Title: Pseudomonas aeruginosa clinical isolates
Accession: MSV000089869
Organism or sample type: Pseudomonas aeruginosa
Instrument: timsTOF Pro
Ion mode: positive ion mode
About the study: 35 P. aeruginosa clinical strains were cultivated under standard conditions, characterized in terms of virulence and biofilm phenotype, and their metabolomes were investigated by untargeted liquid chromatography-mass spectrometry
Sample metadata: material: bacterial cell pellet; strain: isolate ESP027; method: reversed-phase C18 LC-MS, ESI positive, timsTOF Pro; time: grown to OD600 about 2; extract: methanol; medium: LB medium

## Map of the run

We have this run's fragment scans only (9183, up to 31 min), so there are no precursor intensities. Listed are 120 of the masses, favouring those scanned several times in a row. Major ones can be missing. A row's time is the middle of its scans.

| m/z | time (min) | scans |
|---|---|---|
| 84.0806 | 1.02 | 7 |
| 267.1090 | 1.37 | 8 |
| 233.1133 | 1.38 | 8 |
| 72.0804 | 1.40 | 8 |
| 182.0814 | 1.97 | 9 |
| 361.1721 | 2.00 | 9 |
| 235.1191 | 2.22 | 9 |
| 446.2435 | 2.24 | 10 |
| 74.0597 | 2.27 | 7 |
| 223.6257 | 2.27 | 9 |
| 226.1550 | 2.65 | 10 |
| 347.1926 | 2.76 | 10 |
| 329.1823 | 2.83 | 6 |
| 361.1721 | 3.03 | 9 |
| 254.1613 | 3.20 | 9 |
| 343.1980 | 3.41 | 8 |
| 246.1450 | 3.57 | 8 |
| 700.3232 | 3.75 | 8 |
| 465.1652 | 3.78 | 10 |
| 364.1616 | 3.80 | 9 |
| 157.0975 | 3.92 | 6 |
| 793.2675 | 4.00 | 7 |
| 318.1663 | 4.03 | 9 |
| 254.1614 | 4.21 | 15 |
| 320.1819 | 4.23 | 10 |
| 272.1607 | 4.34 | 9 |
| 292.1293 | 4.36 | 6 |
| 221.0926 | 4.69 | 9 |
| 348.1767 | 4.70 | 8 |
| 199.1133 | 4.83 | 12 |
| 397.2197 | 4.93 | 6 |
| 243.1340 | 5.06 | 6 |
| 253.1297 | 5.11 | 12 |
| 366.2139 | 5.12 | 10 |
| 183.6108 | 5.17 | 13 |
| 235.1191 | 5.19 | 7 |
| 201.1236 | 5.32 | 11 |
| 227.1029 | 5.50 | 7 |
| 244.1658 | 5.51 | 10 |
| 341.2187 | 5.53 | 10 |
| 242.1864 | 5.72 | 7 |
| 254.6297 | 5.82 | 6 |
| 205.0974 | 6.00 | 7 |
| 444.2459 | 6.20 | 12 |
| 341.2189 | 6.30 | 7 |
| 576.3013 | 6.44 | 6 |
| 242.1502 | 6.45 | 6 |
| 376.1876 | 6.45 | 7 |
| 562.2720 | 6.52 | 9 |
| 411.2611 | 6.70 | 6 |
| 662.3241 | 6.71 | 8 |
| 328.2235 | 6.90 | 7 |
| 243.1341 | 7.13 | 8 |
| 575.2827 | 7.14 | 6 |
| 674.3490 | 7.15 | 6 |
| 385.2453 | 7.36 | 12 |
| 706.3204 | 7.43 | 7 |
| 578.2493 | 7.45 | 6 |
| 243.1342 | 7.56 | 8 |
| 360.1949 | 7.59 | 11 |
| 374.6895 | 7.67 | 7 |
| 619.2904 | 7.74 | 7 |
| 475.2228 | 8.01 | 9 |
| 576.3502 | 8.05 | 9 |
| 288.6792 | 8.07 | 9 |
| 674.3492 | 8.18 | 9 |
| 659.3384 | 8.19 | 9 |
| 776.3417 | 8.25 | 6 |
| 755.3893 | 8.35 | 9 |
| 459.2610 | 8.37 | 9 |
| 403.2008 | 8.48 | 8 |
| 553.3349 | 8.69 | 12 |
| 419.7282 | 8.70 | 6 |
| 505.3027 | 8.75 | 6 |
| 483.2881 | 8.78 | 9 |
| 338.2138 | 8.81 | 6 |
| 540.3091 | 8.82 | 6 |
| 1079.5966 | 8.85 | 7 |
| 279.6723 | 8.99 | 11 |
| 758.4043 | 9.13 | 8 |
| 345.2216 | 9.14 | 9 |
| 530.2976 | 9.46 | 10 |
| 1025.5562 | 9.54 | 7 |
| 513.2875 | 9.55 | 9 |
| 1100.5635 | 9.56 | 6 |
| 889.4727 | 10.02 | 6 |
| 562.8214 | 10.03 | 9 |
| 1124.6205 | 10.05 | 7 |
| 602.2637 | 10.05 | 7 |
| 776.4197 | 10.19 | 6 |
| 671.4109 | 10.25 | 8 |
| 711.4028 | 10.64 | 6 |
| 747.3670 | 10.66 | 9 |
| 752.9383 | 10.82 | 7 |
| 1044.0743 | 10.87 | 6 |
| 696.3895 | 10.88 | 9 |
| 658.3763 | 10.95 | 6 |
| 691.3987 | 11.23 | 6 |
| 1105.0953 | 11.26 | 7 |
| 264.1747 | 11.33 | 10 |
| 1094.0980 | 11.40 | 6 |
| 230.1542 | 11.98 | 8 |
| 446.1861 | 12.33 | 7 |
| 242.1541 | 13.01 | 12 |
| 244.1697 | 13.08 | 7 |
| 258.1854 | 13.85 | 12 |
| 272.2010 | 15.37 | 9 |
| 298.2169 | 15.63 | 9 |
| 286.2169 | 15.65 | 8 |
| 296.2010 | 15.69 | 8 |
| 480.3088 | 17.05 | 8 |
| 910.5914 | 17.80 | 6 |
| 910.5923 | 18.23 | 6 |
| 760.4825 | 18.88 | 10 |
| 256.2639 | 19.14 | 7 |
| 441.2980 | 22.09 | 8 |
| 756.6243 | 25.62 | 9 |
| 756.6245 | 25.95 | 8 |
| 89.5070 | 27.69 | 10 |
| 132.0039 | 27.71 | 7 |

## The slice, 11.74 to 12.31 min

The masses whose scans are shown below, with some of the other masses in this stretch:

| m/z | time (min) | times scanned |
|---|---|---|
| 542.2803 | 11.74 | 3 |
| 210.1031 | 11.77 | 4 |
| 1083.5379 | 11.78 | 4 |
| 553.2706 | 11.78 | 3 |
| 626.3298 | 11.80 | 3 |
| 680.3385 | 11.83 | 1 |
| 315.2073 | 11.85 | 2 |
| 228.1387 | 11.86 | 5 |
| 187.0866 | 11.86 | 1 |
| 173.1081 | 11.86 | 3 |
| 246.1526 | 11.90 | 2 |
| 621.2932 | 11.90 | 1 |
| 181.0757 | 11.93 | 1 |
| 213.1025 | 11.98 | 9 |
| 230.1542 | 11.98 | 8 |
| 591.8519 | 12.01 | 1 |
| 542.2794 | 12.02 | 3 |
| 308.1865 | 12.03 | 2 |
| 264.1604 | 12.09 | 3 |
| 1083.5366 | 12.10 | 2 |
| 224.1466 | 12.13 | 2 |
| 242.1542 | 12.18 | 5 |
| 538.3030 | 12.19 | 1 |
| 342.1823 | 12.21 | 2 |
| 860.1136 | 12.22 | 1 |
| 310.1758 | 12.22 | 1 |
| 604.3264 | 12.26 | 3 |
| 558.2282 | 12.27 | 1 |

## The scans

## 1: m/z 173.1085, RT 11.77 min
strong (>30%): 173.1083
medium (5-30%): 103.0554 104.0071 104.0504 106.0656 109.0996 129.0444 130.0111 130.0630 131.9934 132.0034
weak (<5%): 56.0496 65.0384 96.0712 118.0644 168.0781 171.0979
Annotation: Fragments with one fitting formula: 129.0444 C8H5N2+, 106.0656 C7H8N+, 65.0384 C5H5+. Formula: undetermined. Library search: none.

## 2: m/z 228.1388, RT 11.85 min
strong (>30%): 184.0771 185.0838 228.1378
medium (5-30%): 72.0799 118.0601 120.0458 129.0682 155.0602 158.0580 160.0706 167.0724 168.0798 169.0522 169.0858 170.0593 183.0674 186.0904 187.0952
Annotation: Formula: undetermined. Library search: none.

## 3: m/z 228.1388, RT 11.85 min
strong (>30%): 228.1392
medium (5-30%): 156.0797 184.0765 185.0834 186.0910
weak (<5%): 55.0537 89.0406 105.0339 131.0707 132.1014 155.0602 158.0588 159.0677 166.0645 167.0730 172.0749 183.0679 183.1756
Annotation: Precursor loses C3H6 to 186.0910. Candidate ion formulas, none certain: C15H18NO+ 0.93. The first would be C15H17NO as [M+H]+. Assuming C15H18NO+: assigned ions: 186.0910 C12H12NO+, 184.0765 C12H10NO+, 166.0645 C12H8N+, 105.0339 C7H5O+, 55.0537 C4H7+. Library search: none.

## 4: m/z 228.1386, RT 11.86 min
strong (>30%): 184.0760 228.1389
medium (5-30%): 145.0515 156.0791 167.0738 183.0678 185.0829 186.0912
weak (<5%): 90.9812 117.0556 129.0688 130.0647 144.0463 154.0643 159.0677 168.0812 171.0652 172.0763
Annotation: Precursor loses C3H6 to 186.0912. Fragments with one fitting formula: 130.0647 C9H8N+. Formula: undetermined. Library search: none.

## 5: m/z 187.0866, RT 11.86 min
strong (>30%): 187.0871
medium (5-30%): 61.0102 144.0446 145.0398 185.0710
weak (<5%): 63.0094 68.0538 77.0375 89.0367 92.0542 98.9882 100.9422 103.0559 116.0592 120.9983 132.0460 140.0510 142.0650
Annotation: Ion formula probably C11H11N2O+.

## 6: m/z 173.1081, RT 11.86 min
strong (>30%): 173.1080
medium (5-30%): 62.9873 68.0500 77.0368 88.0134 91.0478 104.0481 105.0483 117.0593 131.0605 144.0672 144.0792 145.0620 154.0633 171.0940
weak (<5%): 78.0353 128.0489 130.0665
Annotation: Ion formula C11H13N2+; adduct and structure open. This scan alone may not settle the call.

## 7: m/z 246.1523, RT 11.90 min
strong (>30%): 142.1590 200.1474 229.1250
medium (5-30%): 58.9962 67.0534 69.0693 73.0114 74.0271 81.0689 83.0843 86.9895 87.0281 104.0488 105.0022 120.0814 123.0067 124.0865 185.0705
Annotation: Likely formula C12H23NO2S ([M+H]+, ion C12H24NO2S+). (p = 0.80). Class: Carboxylic acids and derivatives.
Peaks: 229.1250 = C12H21O2S+ (NH3 lost); 200.1474 = C11H22NS+ (CH2O2 lost); 142.1590 = C9H20N+; 120.0814 = C8H10N+; 104.0488 = C7H6N+; 86.9895 = C3H3OS+; 73.0114 = C3H5S+; 69.0693 = C5H9+; 67.0534 = C5H7+

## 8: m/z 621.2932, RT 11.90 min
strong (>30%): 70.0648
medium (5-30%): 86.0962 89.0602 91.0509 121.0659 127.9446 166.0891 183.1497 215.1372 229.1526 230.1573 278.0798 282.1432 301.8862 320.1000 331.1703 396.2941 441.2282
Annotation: Fragments with one fitting formula: 89.0602 C4H9O2+, 86.0962 C5H12N+, 70.0648 C4H8N+. Often a marker: 86.0962 (leucine or isoleucine immonium), 70.0648 (proline immonium); isomers are possible. Formula: undetermined. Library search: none.

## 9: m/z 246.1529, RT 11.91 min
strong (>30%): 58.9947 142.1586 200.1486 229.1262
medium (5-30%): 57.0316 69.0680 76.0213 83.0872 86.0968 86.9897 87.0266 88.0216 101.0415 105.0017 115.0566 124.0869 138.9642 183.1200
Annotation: Likely formula C12H23NO2S ([M+H]+, ion C12H24NO2S+). (p = 0.76).
Peaks: 229.1262 = C12H21O2S+ (NH3 lost); 183.1200 = C11H19S+ (CH5NO2 lost); 142.1586 = C9H20N+; 101.0415 = C5H9S+; 88.0216 = C3H6NS+; 87.0266 = C4H7S+; 86.9897 = C3H3OS+; 86.0968 = C5H12N+; 76.0213 = C2H6NS+; 58.9947 = C2H3S+

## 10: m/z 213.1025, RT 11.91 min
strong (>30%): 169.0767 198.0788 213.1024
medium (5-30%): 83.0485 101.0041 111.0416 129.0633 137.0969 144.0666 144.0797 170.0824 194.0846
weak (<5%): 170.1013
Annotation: [M+H]+ of C13H12N2O, probably Harmine, COc1ccc2c(c1)[nH]c1c(C)nccc12. (p = 0.83).
Ranked candidates for C13H12N2O [M+H]+: Harmine, COc1ccc2c(c1)[nH]c1c(C)nccc12 0.83; not listed 0.17
Peaks: 213.1024 = C13H13N2O+ precursor; 198.0788 = C12H10N2O+•; 169.0767 = C11H9N2+ (C2H4O lost); 83.0485 = C5H7O+

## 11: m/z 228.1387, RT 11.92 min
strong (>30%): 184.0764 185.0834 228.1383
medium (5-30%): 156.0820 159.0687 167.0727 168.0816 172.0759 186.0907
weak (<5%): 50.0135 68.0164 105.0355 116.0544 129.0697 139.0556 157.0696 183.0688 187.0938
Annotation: Precursor loses C4H8 to 172.0759. Candidate ion formulas, none certain: C15H18NO+ 0.90. The first would be C15H17NO as [M+H]+. Assuming C15H18NO+: peaks explained: 186.0907 C12H12NO+, 184.0764 C12H10NO+, 172.0759 C11H10NO+, 168.0816 C12H10N+, 156.0820 C11H10N+, 129.0697 C10H9+. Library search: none.

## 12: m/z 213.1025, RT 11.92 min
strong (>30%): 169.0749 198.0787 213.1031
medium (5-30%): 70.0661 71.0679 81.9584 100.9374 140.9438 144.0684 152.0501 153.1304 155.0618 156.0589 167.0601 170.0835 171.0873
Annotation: Ion formula C13H13N2O+; adduct and structure open. This scan alone may not settle the call.

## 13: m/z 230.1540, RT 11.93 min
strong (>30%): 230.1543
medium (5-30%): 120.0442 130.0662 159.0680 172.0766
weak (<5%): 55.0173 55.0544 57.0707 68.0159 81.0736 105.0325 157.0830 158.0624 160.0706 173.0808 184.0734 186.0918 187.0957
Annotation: Likely formula C15H19NO ([M+H]+, ion C15H20NO+). This scan alone may not settle the call. (p = 0.91).
Ranked candidates for C15H19NO [M+H]+: 2-hexyl-1H-quinolin-4-one, CCCCCCc1cc(=O)c2ccccc2[nH]1 (in silico) 0.10; 2-(2,3-dimethylbutyl)quinoline-4-one, CC(C)C(C)Cc1cc(=O)c2ccccc2[nH]1 0.04; not listed 0.86
Peaks: 230.1543 = C15H20NO+ precursor; 186.0918 = C12H12NO+ (C3H8 lost); 172.0766 = C11H10NO+ (C4H10 lost); 159.0680 = C10H9NO+•; 130.0662 = C9H8N+; 120.0442 = C7H6NO+; 57.0707 = C4H9+; 55.0544 = C4H7+; 55.0173 = C3H3O+

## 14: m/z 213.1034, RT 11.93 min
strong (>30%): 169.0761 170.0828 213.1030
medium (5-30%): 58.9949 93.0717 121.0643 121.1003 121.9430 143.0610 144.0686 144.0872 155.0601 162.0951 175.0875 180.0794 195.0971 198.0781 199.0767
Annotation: Ion formula C13H13N2O+; adduct and structure open. This scan alone may not settle the call.

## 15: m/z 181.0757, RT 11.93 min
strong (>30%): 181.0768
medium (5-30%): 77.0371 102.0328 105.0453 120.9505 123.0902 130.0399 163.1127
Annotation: Ion formula probably C12H9N2+.

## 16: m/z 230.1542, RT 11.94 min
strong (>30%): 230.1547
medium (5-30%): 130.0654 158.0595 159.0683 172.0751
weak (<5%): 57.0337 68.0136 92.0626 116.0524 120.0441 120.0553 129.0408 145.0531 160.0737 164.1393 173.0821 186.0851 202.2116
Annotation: Likely formula C15H19NO ([M+H]+, ion C15H20NO+). (p = 0.96). Class: Quinolines and derivatives.
Ranked candidates for C15H19NO [M+H]+: 2-hexyl-1H-quinolin-4-one, CCCCCCc1cc(=O)c2ccccc2[nH]1 (in silico) 0.19; 2-(2,3-dimethylbutyl)quinoline-4-one, CC(C)C(C)Cc1cc(=O)c2ccccc2[nH]1 0.05; 2-(4-methylpentan-2-yl)-1H-quinolin-4-one, CC(C)CC(C)c1cc(=O)c2ccccc2[nH]1 0.04; not listed 0.72
Peaks: 230.1547 = C15H20NO+ precursor; 172.0751 = C11H10NO+ (C4H10 lost); 159.0683 = C10H9NO+•; 158.0595 = C10H8NO+ (C5H12 lost); 145.0531 = C9H7NO+•; 130.0654 = C9H8N+; 120.0441 = C7H6NO+; 68.0136 = C3H2NO+; 57.0337 = C3H5O+

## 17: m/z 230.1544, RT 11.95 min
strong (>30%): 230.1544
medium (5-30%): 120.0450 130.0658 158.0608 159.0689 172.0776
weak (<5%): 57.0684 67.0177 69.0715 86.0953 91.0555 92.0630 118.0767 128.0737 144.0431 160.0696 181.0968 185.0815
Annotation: Likely formula C15H19NO ([M+H]+, ion C15H20NO+). This scan alone may not settle the call. (p = 0.88).
Ranked candidates for C15H19NO [M+H]+: 2-hexyl-1H-quinolin-4-one, CCCCCCc1cc(=O)c2ccccc2[nH]1 (in silico) 0.10; 2-(2,3-dimethylbutyl)quinoline-4-one, CC(C)C(C)Cc1cc(=O)c2ccccc2[nH]1 0.04; not listed 0.86
Peaks: 230.1544 = C15H20NO+ precursor; 159.0689 = C10H9NO+•; 158.0608 = C10H8NO+ (C5H12 lost); 130.0658 = C9H8N+; 120.0450 = C7H6NO+; 67.0177 = C4H3O+

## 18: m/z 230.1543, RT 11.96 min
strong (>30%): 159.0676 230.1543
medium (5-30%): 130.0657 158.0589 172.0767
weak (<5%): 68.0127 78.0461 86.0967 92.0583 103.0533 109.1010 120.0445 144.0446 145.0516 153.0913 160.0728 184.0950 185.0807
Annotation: Likely formula C15H19NO ([M+H]+, ion C15H20NO+). (p = 0.96).
Ranked candidates for C15H19NO [M+H]+: 2-hexyl-1H-quinolin-4-one, CCCCCCc1cc(=O)c2ccccc2[nH]1 (in silico) 0.19; 2-(2,3-dimethylbutyl)quinoline-4-one, CC(C)C(C)Cc1cc(=O)c2ccccc2[nH]1 0.05; 2-(4-methylpentan-2-yl)-1H-quinolin-4-one, CC(C)CC(C)c1cc(=O)c2ccccc2[nH]1 0.04; not listed 0.72
Peaks: 230.1543 = C15H20NO+ precursor; 172.0767 = C11H10NO+ (C4H10 lost); 159.0676 = C10H9NO+•; 144.0446 = C9H6NO+ (C6H14 lost); 130.0657 = C9H8N+; 120.0445 = C7H6NO+; 86.0967 = C5H12N+; 68.0127 = C3H2NO+

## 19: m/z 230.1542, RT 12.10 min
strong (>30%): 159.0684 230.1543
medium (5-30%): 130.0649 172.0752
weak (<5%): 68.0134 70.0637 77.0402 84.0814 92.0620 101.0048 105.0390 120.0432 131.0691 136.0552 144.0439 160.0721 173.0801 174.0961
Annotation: Likely formula C15H19NO ([M+H]+, ion C15H20NO+). (p = 0.96).
Ranked candidates for C15H19NO [M+H]+: 2-hexyl-1H-quinolin-4-one, CCCCCCc1cc(=O)c2ccccc2[nH]1 (in silico) 0.19; 2-(2,3-dimethylbutyl)quinoline-4-one, CC(C)C(C)Cc1cc(=O)c2ccccc2[nH]1 0.05; 2-(4-methylpentan-2-yl)-1H-quinolin-4-one, CC(C)CC(C)c1cc(=O)c2ccccc2[nH]1 0.04; not listed 0.72
Peaks: 230.1543 = C15H20NO+ precursor; 172.0752 = C11H10NO+ (C4H10 lost); 159.0684 = C10H9NO+•; 144.0439 = C9H6NO+ (C6H14 lost); 130.0649 = C9H8N+; 84.0814 = C5H10N+; 68.0134 = C3H2NO+

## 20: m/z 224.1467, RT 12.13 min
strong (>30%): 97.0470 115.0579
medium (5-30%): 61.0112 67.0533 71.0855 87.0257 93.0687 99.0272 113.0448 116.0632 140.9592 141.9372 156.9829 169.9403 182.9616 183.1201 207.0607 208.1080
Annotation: Ion formula probably C13H22NS+. (p = 0.56).
Peaks: 183.1201 = C11H19S+ (C2H3N lost); 115.0579 = C6H11S+; 99.0272 = C5H7S+; 87.0257 = C4H7S+; 71.0855 = C5H11+; 61.0112 = C2H5S+

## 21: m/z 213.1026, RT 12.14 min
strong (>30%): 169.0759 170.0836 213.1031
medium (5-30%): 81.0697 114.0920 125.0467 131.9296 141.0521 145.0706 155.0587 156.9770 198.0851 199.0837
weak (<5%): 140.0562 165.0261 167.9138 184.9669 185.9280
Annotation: Likely formula C13H12N2O ([M+H]+, ion C13H13N2O+). (p = 0.93).
Ranked candidates for C13H12N2O [M+H]+: Harmine, COc1ccc2c(c1)[nH]c1c(C)nccc12 0.39; 7-methoxy-1-methyl-2H-pyrido[3,4-b]indole, COc1ccc2c3cc[nH]c(C)c-3nc2c1 0.08; 6-Methoxyharman, COc1ccc2[nH]c3c(C)nccc3c2c1 0.06; not listed 0.47
Peaks: 213.1031 = C13H13N2O+ precursor; 170.0836 = C11H10N2+•; 169.0759 = C11H9N2+ (C2H4O lost); 81.0697 = C6H9+

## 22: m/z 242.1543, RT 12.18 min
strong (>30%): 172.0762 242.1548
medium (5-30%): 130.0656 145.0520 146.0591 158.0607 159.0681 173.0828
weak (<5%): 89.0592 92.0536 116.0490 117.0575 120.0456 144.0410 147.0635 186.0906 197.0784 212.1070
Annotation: Ion formula C16H20NO+; adduct and structure open. (p = 1.00).
Peaks: 242.1548 = C16H20NO+ precursor; 173.0828 = C11H11NO+•; 172.0762 = C11H10NO+ (C5H10 lost); 159.0681 = C10H9NO+•; 158.0607 = C10H8NO+ (C6H12 lost); 145.0520 = C9H7NO+•; 130.0656 = C9H8N+

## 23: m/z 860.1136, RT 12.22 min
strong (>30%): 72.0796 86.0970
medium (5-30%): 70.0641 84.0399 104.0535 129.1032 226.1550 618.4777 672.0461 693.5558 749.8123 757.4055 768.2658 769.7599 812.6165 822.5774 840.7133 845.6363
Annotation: Fragments with one fitting formula: 86.0970 C5H12N+. Often a marker: 86.0970 (leucine or isoleucine immonium); isomers are possible. Formula: undetermined. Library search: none.

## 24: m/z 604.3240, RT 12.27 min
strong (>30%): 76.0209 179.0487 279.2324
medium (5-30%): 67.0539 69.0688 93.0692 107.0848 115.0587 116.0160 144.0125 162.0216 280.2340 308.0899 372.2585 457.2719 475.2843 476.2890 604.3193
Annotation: Fragments with one fitting formula: 67.0539 C5H7+. Formula: undetermined. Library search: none.

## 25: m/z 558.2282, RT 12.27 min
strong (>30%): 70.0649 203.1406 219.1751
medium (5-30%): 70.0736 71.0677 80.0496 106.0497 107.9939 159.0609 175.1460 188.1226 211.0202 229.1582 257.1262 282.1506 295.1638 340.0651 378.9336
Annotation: Likely formula C25H39N3O7S2 ([M+H]+, ion C25H40N3O7S2+). This scan alone may not settle the call. (p = 0.73).
Ranked candidates for C25H39N3O7S2 [M+H]+: CC(C)(C)c1cc(CSSCC(NC(=O)CCC(N)C(=O)O)C(=O)NCC(=O)O)cc(C(C)(C)C)c1O (in silico) 0.14; not listed 0.86
Peaks: 229.1582 = C16H21O+; 219.1751 = C15H23O+; 188.1226 = C8H18N3S+; 106.0497 = C3H8NO3+; 80.0496 = C5H6N+; 70.0649 = C4H8N+

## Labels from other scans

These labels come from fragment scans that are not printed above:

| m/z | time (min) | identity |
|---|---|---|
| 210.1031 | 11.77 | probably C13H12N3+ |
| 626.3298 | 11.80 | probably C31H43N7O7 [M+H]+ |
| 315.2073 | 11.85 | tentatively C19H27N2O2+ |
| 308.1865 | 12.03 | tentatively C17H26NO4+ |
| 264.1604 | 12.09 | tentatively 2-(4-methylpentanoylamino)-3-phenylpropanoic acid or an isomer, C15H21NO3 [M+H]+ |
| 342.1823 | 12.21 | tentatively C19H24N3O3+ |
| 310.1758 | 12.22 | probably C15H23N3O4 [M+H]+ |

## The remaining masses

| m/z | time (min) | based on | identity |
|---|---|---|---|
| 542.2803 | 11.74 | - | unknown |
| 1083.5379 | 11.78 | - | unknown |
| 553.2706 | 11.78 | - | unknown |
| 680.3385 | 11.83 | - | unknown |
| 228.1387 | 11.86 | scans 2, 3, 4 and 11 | unknown |
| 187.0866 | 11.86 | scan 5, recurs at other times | tentatively C11H11N2O+ (perhaps background, or a peak's tail) |
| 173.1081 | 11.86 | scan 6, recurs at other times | probably C11H13N2+ (perhaps background, or a peak's tail) |
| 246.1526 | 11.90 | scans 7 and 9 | probably C12H23NO2S [M+H]+ |
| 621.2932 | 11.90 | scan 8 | unknown |
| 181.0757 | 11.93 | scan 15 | tentatively C12H9N2+ |
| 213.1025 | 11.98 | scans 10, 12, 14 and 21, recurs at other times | likely Harmine, C13H12N2O [M+H]+ (perhaps background, or a peak's tail) |
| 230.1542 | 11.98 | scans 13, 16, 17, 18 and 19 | probably C15H19NO [M+H]+ |
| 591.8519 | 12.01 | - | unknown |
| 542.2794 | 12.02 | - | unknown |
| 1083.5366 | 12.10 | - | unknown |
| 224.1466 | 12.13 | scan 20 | tentatively C13H22NS+ |
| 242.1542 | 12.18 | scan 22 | C16H20NO+ |
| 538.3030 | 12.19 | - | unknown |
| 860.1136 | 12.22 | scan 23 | unknown |
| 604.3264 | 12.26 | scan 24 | unknown |
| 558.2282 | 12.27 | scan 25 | probably C25H39N3O7S2 [M+H]+ |